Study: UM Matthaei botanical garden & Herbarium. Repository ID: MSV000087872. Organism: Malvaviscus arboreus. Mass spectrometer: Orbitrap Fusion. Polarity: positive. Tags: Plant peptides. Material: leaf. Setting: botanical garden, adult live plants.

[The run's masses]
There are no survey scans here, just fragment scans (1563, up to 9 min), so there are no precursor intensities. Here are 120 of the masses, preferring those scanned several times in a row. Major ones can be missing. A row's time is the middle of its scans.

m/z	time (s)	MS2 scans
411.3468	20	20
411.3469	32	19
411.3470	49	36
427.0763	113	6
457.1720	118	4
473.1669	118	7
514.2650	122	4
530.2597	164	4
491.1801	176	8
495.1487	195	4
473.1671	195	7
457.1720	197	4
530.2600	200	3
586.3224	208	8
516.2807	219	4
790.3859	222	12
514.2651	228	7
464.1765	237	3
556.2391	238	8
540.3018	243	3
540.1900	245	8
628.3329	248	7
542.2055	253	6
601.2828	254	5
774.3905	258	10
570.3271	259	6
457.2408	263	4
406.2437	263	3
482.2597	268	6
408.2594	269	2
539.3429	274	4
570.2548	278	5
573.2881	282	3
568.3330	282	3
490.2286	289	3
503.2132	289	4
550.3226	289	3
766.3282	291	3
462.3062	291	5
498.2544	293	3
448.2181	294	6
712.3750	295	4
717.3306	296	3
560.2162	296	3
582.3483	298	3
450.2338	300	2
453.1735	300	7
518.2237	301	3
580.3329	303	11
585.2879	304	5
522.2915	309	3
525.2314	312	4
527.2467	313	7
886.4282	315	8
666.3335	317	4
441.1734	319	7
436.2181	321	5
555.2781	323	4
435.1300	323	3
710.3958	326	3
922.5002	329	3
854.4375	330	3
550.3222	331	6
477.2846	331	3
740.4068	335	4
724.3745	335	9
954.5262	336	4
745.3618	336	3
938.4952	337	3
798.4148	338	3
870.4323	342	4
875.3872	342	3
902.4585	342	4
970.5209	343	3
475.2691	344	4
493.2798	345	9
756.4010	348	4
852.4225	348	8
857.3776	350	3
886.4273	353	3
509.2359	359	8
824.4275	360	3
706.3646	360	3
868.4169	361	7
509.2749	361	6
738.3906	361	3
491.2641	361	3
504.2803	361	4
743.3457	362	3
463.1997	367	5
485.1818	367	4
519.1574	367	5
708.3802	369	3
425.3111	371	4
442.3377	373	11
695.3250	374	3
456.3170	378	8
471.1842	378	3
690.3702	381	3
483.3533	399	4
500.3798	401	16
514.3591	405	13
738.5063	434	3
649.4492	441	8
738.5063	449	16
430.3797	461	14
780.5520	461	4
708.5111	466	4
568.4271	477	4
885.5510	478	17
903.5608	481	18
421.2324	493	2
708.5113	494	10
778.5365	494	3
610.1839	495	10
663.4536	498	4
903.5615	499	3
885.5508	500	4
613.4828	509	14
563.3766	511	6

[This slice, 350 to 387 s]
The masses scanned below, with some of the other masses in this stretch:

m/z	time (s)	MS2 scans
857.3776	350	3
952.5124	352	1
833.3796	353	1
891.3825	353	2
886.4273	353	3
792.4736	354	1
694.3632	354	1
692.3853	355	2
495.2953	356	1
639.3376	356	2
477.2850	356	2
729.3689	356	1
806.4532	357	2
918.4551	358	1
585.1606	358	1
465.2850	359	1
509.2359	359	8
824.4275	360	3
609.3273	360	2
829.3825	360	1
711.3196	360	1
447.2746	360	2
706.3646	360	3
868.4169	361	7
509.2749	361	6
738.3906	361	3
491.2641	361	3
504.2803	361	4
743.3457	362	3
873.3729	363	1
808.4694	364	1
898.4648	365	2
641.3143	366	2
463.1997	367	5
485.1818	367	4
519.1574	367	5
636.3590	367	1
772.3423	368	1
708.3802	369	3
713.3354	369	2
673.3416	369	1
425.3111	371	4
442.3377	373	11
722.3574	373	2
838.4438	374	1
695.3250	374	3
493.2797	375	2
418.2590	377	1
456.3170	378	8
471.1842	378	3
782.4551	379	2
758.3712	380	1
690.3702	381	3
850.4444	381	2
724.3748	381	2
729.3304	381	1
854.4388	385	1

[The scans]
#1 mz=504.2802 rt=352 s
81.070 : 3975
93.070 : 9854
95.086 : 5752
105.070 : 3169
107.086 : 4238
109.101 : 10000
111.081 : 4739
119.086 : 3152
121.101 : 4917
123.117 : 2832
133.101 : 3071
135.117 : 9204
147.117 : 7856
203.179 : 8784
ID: C24H42NO10+; most likely C24H38O10 as [M+NH4]+. No structure assigned.

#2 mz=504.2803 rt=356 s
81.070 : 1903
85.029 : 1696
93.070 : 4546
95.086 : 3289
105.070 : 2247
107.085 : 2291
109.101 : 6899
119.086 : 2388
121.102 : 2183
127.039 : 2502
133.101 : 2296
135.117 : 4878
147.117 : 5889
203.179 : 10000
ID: C24H42NO10+; most likely C24H38O10 as [M+NH4]+. No structure assigned.

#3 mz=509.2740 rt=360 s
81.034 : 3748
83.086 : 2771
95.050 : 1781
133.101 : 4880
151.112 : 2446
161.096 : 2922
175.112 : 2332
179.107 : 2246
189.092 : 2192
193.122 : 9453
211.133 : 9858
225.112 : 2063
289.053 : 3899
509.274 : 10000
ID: Tentative composition C27H41O9+.

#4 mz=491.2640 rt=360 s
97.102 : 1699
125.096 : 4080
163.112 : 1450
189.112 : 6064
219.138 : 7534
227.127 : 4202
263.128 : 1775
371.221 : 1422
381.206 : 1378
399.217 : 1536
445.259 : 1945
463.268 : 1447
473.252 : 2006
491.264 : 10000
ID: Tentative composition C27H39O8+.

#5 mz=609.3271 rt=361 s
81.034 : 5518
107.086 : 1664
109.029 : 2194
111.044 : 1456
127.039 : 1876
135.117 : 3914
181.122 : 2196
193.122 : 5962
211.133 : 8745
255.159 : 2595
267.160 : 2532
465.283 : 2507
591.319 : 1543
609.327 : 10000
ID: The ion is C32H49O11+.

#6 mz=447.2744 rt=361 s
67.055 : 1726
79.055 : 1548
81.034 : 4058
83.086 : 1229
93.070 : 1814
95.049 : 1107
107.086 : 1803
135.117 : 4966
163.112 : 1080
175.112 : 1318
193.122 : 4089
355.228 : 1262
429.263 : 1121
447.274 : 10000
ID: The ion is C26H39O6+.

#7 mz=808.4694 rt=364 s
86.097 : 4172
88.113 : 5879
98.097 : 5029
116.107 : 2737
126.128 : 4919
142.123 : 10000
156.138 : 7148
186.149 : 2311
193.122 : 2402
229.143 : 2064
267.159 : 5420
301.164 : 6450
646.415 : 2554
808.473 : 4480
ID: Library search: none. No confident formula. Losses from the precursor: C6H10O5 to 646.415. By mass alone: 156.138 C9H18NO+, 142.123 C8H16NO+, 126.128 C8H16N+, 98.097 C6H12N+, 88.113 C5H14N+.

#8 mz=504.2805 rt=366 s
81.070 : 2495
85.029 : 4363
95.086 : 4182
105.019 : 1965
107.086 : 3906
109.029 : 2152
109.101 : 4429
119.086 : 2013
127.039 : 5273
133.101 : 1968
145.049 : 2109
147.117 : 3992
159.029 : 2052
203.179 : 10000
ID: C24H42NO10+; most likely C24H38O10 as [M+NH4]+. No structure assigned.

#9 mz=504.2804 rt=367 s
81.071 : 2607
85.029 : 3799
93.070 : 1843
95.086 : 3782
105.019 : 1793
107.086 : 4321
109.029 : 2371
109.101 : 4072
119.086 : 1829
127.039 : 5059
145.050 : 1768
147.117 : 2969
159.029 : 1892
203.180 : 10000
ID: C24H42NO10+; most likely C24H38O10 as [M+NH4]+. No structure assigned.

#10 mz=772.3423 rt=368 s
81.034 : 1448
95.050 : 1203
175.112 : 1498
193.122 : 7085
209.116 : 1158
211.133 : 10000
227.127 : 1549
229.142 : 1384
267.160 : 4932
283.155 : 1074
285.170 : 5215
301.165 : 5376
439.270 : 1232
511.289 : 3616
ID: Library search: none. No confident formula. By mass alone: 95.050 C6H7O+, 81.034 C5H5O+.

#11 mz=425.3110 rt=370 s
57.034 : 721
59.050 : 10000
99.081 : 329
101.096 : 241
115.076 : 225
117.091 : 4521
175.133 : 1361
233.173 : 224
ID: C21H44O8, seen as [M+H]+. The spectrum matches PPG (7), CC(O)COC(C)COC(C)COC(C)COC(C)COC(C)COC(C)CO (MSI level 2).

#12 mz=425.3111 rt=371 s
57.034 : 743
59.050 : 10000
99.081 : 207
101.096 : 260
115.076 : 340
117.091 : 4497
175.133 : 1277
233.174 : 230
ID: Putatively PPG (7) (C21H44O8, [M+H]+): CC(O)COC(C)COC(C)COC(C)COC(C)COC(C)COC(C)CO

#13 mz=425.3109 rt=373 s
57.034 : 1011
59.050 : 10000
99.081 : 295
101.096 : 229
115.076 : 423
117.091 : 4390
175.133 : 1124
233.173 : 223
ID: Level 2: PPG (7) | C21H44O8 | [M+H]+ | C(OC(C)COC(C)COC(C)COC(C)CO)C(C)OCC(C)OCC(C)O

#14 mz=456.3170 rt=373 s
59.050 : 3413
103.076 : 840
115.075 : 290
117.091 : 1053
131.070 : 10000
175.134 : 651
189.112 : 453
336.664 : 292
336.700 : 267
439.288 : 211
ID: C21H46NO9+; most likely C21H42O9 as [M+NH4]+. No structure assigned. Class: Organooxygen compounds.
Chance of each structure for C21H42O9 [M+NH4]+: CC(O)COC(C)COC(C)COC(C)COC(C)COC(C)COC(C)C(=O)O (in silico): 0.15; CC(O)COC(C)COC(C)COC(C)COC(C)COC(C)COCCC(=O)O: 0.05; not listed: 0.80

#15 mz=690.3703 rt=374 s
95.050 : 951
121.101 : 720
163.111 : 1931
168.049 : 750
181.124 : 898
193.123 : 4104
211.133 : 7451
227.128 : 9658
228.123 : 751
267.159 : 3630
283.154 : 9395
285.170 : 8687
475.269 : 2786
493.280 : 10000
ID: C33H56NO14+; most likely C33H52O14 as [M+NH4]+. No structure assigned.

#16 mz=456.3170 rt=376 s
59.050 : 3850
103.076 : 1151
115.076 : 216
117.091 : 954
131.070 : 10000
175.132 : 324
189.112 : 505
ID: C21H46NO9+; most likely C21H42O9 as [M+NH4]+. No structure assigned. Class: Organooxygen compounds.
Chance of each structure for C21H42O9 [M+NH4]+: CC(O)COC(C)COC(C)COC(C)COC(C)COC(C)COC(C)C(=O)O (in silico): 0.15; CC(O)COC(C)COC(C)COC(C)COC(C)COC(C)COCCC(=O)O: 0.05; not listed: 0.80

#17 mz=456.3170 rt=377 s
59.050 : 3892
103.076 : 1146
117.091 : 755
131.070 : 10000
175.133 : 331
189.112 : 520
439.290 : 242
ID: C21H46NO9+; most likely C21H42O9 as [M+NH4]+. No structure assigned.
Chance of each structure for C21H42O9 [M+NH4]+: CC(O)COC(C)COC(C)COC(C)COC(C)COC(C)COC(C)C(=O)O (in silico): 0.15; CC(O)COC(C)COC(C)COC(C)COC(C)COC(C)COCCC(=O)O: 0.05; not listed: 0.80

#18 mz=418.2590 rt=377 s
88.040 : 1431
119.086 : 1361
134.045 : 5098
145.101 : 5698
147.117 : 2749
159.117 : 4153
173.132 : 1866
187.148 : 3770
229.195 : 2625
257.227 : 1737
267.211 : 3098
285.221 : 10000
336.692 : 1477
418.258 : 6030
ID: Tentative composition C24H36NO5+.

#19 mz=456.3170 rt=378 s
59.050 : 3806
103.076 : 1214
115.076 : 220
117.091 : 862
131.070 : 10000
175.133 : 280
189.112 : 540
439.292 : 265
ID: C21H46NO9+; most likely C21H42O9 as [M+NH4]+. No structure assigned. Class: Organooxygen compounds.
Chance of each structure for C21H42O9 [M+NH4]+: CC(O)COC(C)COC(C)COC(C)COC(C)COC(C)COC(C)C(=O)O (in silico): 0.15; CC(O)COC(C)COC(C)COC(C)COC(C)COC(C)COCCC(=O)O: 0.05; not listed: 0.80

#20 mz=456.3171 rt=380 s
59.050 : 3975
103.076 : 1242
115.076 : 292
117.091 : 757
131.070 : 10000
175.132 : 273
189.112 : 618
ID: C21H46NO9+; most likely C21H42O9 as [M+NH4]+. No structure assigned.
Chance of each structure for C21H42O9 [M+NH4]+: CC(O)COC(C)COC(C)COC(C)COC(C)COC(C)COC(C)C(=O)O (in silico): 0.15; CC(O)COC(C)COC(C)COC(C)COC(C)COC(C)COCCC(=O)O: 0.05; not listed: 0.80

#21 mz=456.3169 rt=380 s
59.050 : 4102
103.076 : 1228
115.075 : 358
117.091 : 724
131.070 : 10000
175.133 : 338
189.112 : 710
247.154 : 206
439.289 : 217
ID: C21H46NO9+; most likely C21H42O9 as [M+NH4]+. No structure assigned. Class: Organooxygen compounds.
Chance of each structure for C21H42O9 [M+NH4]+: CC(O)COC(C)COC(C)COC(C)COC(C)COC(C)COC(C)C(=O)O (in silico): 0.15; CC(O)COC(C)COC(C)COC(C)COC(C)COC(C)COCCC(=O)O: 0.05; not listed: 0.80

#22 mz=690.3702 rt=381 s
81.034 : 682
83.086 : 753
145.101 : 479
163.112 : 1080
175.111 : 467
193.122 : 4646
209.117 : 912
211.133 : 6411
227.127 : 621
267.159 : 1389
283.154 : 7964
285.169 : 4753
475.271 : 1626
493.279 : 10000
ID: C33H56NO14+; most likely C33H52O14 as [M+NH4]+. No structure assigned.

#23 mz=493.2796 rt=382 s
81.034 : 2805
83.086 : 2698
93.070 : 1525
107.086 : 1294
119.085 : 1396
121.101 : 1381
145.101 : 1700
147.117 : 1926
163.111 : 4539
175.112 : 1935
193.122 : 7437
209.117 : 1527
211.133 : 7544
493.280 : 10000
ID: Tentative composition C27H41O8+.

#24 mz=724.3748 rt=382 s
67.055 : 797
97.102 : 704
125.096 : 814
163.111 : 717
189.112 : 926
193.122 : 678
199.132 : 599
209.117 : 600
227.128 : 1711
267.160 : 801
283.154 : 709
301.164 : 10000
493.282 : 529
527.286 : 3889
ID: C33H58NO16+; most likely C33H54O16 as [M+NH4]+. No structure assigned.

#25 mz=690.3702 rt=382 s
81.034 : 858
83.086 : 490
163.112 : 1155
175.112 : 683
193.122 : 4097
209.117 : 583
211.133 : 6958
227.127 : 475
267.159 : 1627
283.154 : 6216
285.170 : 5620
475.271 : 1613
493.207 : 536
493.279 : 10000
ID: C33H56NO14+; most likely C33H52O14 as [M+NH4]+. No structure assigned.

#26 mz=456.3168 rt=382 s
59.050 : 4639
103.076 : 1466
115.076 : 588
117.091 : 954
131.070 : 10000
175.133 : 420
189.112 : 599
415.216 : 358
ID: C21H46NO9+; most likely C21H42O9 as [M+NH4]+. No structure assigned.
Chance of each structure for C21H42O9 [M+NH4]+: CC(O)COC(C)COC(C)COC(C)COC(C)COC(C)COC(C)C(=O)O (in silico): 0.15; CC(O)COC(C)COC(C)COC(C)COC(C)COC(C)COCCC(=O)O: 0.05; not listed: 0.80

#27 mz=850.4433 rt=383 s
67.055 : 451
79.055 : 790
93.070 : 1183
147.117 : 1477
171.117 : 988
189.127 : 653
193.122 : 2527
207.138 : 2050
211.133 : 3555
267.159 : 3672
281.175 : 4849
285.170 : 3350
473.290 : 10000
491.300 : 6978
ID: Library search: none. No confident formula. By mass alone: 171.117 C13H15+, 147.117 C11H15+, 93.070 C7H9+, 79.055 C6H7+.

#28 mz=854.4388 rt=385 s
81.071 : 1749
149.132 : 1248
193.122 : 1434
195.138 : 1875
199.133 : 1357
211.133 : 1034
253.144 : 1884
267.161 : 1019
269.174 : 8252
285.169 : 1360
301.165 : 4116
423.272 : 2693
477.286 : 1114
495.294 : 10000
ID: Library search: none. No confident formula. By mass alone: 149.132 C11H17+, 81.071 C6H9+.

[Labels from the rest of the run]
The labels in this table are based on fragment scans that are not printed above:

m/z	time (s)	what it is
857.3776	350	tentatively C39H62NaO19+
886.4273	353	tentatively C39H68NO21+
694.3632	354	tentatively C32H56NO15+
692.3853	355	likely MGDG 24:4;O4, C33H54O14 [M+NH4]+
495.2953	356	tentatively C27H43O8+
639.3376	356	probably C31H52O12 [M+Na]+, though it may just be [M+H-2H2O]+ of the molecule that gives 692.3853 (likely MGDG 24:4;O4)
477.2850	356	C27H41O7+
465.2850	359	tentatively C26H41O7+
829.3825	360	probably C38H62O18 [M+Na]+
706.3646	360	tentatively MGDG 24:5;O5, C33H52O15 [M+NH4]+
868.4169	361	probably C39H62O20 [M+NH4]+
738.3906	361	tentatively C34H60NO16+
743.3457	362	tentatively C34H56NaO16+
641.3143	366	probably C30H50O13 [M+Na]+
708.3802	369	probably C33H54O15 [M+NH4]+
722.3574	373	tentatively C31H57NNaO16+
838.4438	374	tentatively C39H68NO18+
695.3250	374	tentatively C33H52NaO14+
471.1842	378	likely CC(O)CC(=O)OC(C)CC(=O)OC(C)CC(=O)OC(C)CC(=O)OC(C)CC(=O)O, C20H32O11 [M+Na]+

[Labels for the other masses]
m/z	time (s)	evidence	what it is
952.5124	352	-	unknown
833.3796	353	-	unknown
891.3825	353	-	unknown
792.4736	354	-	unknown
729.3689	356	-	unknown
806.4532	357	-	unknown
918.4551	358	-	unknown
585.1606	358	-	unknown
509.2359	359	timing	probably [M+Na]+ of the molecule that gives 504.2803 (C24H38O10)
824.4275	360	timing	probably [M+NH4]+ of the molecule that gives 829.3825 (C38H62O18)
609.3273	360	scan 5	C32H49O11+
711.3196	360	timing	probably [M+Na]+ of the molecule that gives 706.3646 (tentatively MGDG 24:5;O5)
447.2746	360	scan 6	C26H39O6+
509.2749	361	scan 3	tentatively C27H41O9+
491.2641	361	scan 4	tentatively C27H39O8+
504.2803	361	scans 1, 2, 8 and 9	probably C24H38O10 [M+NH4]+
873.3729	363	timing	probably [M+Na]+ of the molecule that gives 868.4169 (C39H62O20)
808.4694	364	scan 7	unknown
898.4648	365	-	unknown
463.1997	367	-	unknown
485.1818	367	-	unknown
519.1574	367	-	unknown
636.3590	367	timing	probably [M+NH4]+ of the molecule that gives 641.3143 (C30H50O13)
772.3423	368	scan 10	unknown
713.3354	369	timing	probably [M+Na]+ of the molecule that gives 708.3802 (C33H54O15)
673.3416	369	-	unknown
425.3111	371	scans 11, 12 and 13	putatively PPG (7), C21H44O8 [M+H]+, usually a lab contaminant
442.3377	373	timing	probably [M+NH4]+ of the molecule that gives 425.3111 (putatively PPG (7)), usually a lab contaminant
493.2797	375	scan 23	tentatively C27H41O8+
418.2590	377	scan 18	tentatively C24H36NO5+
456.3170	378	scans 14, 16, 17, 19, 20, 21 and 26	probably C21H42O9 [M+NH4]+
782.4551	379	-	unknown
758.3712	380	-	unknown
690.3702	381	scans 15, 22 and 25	probably C33H52O14 [M+NH4]+
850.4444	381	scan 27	unknown
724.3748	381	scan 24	probably C33H54O16 [M+NH4]+
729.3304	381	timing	probably [M+Na]+ of the molecule that gives 724.3748 (C33H54O16)
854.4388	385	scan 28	unknown

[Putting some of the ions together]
- At 360 s, 2 masses probably come from one molecule, C38H62O18: 829.3825 [M+Na]+ and 824.4275 [M+NH4]+.
- At 360 s, 2 masses probably come from one molecule, tentatively MGDG 24:5;O5 (C33H52O15): 706.3646 [M+NH4]+ and 711.3196 [M+Na]+.
- At 361 s, 2 masses probably come from one molecule, C39H62O20: 868.4169 [M+NH4]+ and 873.3729 [M+Na]+.
- At 361 s, 2 masses probably come from one molecule, C24H38O10: 504.2803 [M+NH4]+ and 509.2359 [M+Na]+.
- At 366 s, 2 masses probably come from one molecule, C30H50O13: 641.3143 [M+Na]+ and 636.3590 [M+NH4]+.
- At 369 s, 2 masses probably come from one molecule, C33H54O15: 708.3802 [M+NH4]+ and 713.3354 [M+Na]+.
- At 371 s, 2 masses probably come from one molecule, putatively PPG (7) (C21H44O8), usually a lab contaminant: 425.3111 [M+H]+ and 442.3377 [M+NH4]+.
- At 381 s, 2 masses probably come from one molecule, C33H54O16: 724.3748 [M+NH4]+ and 729.3304 [M+Na]+.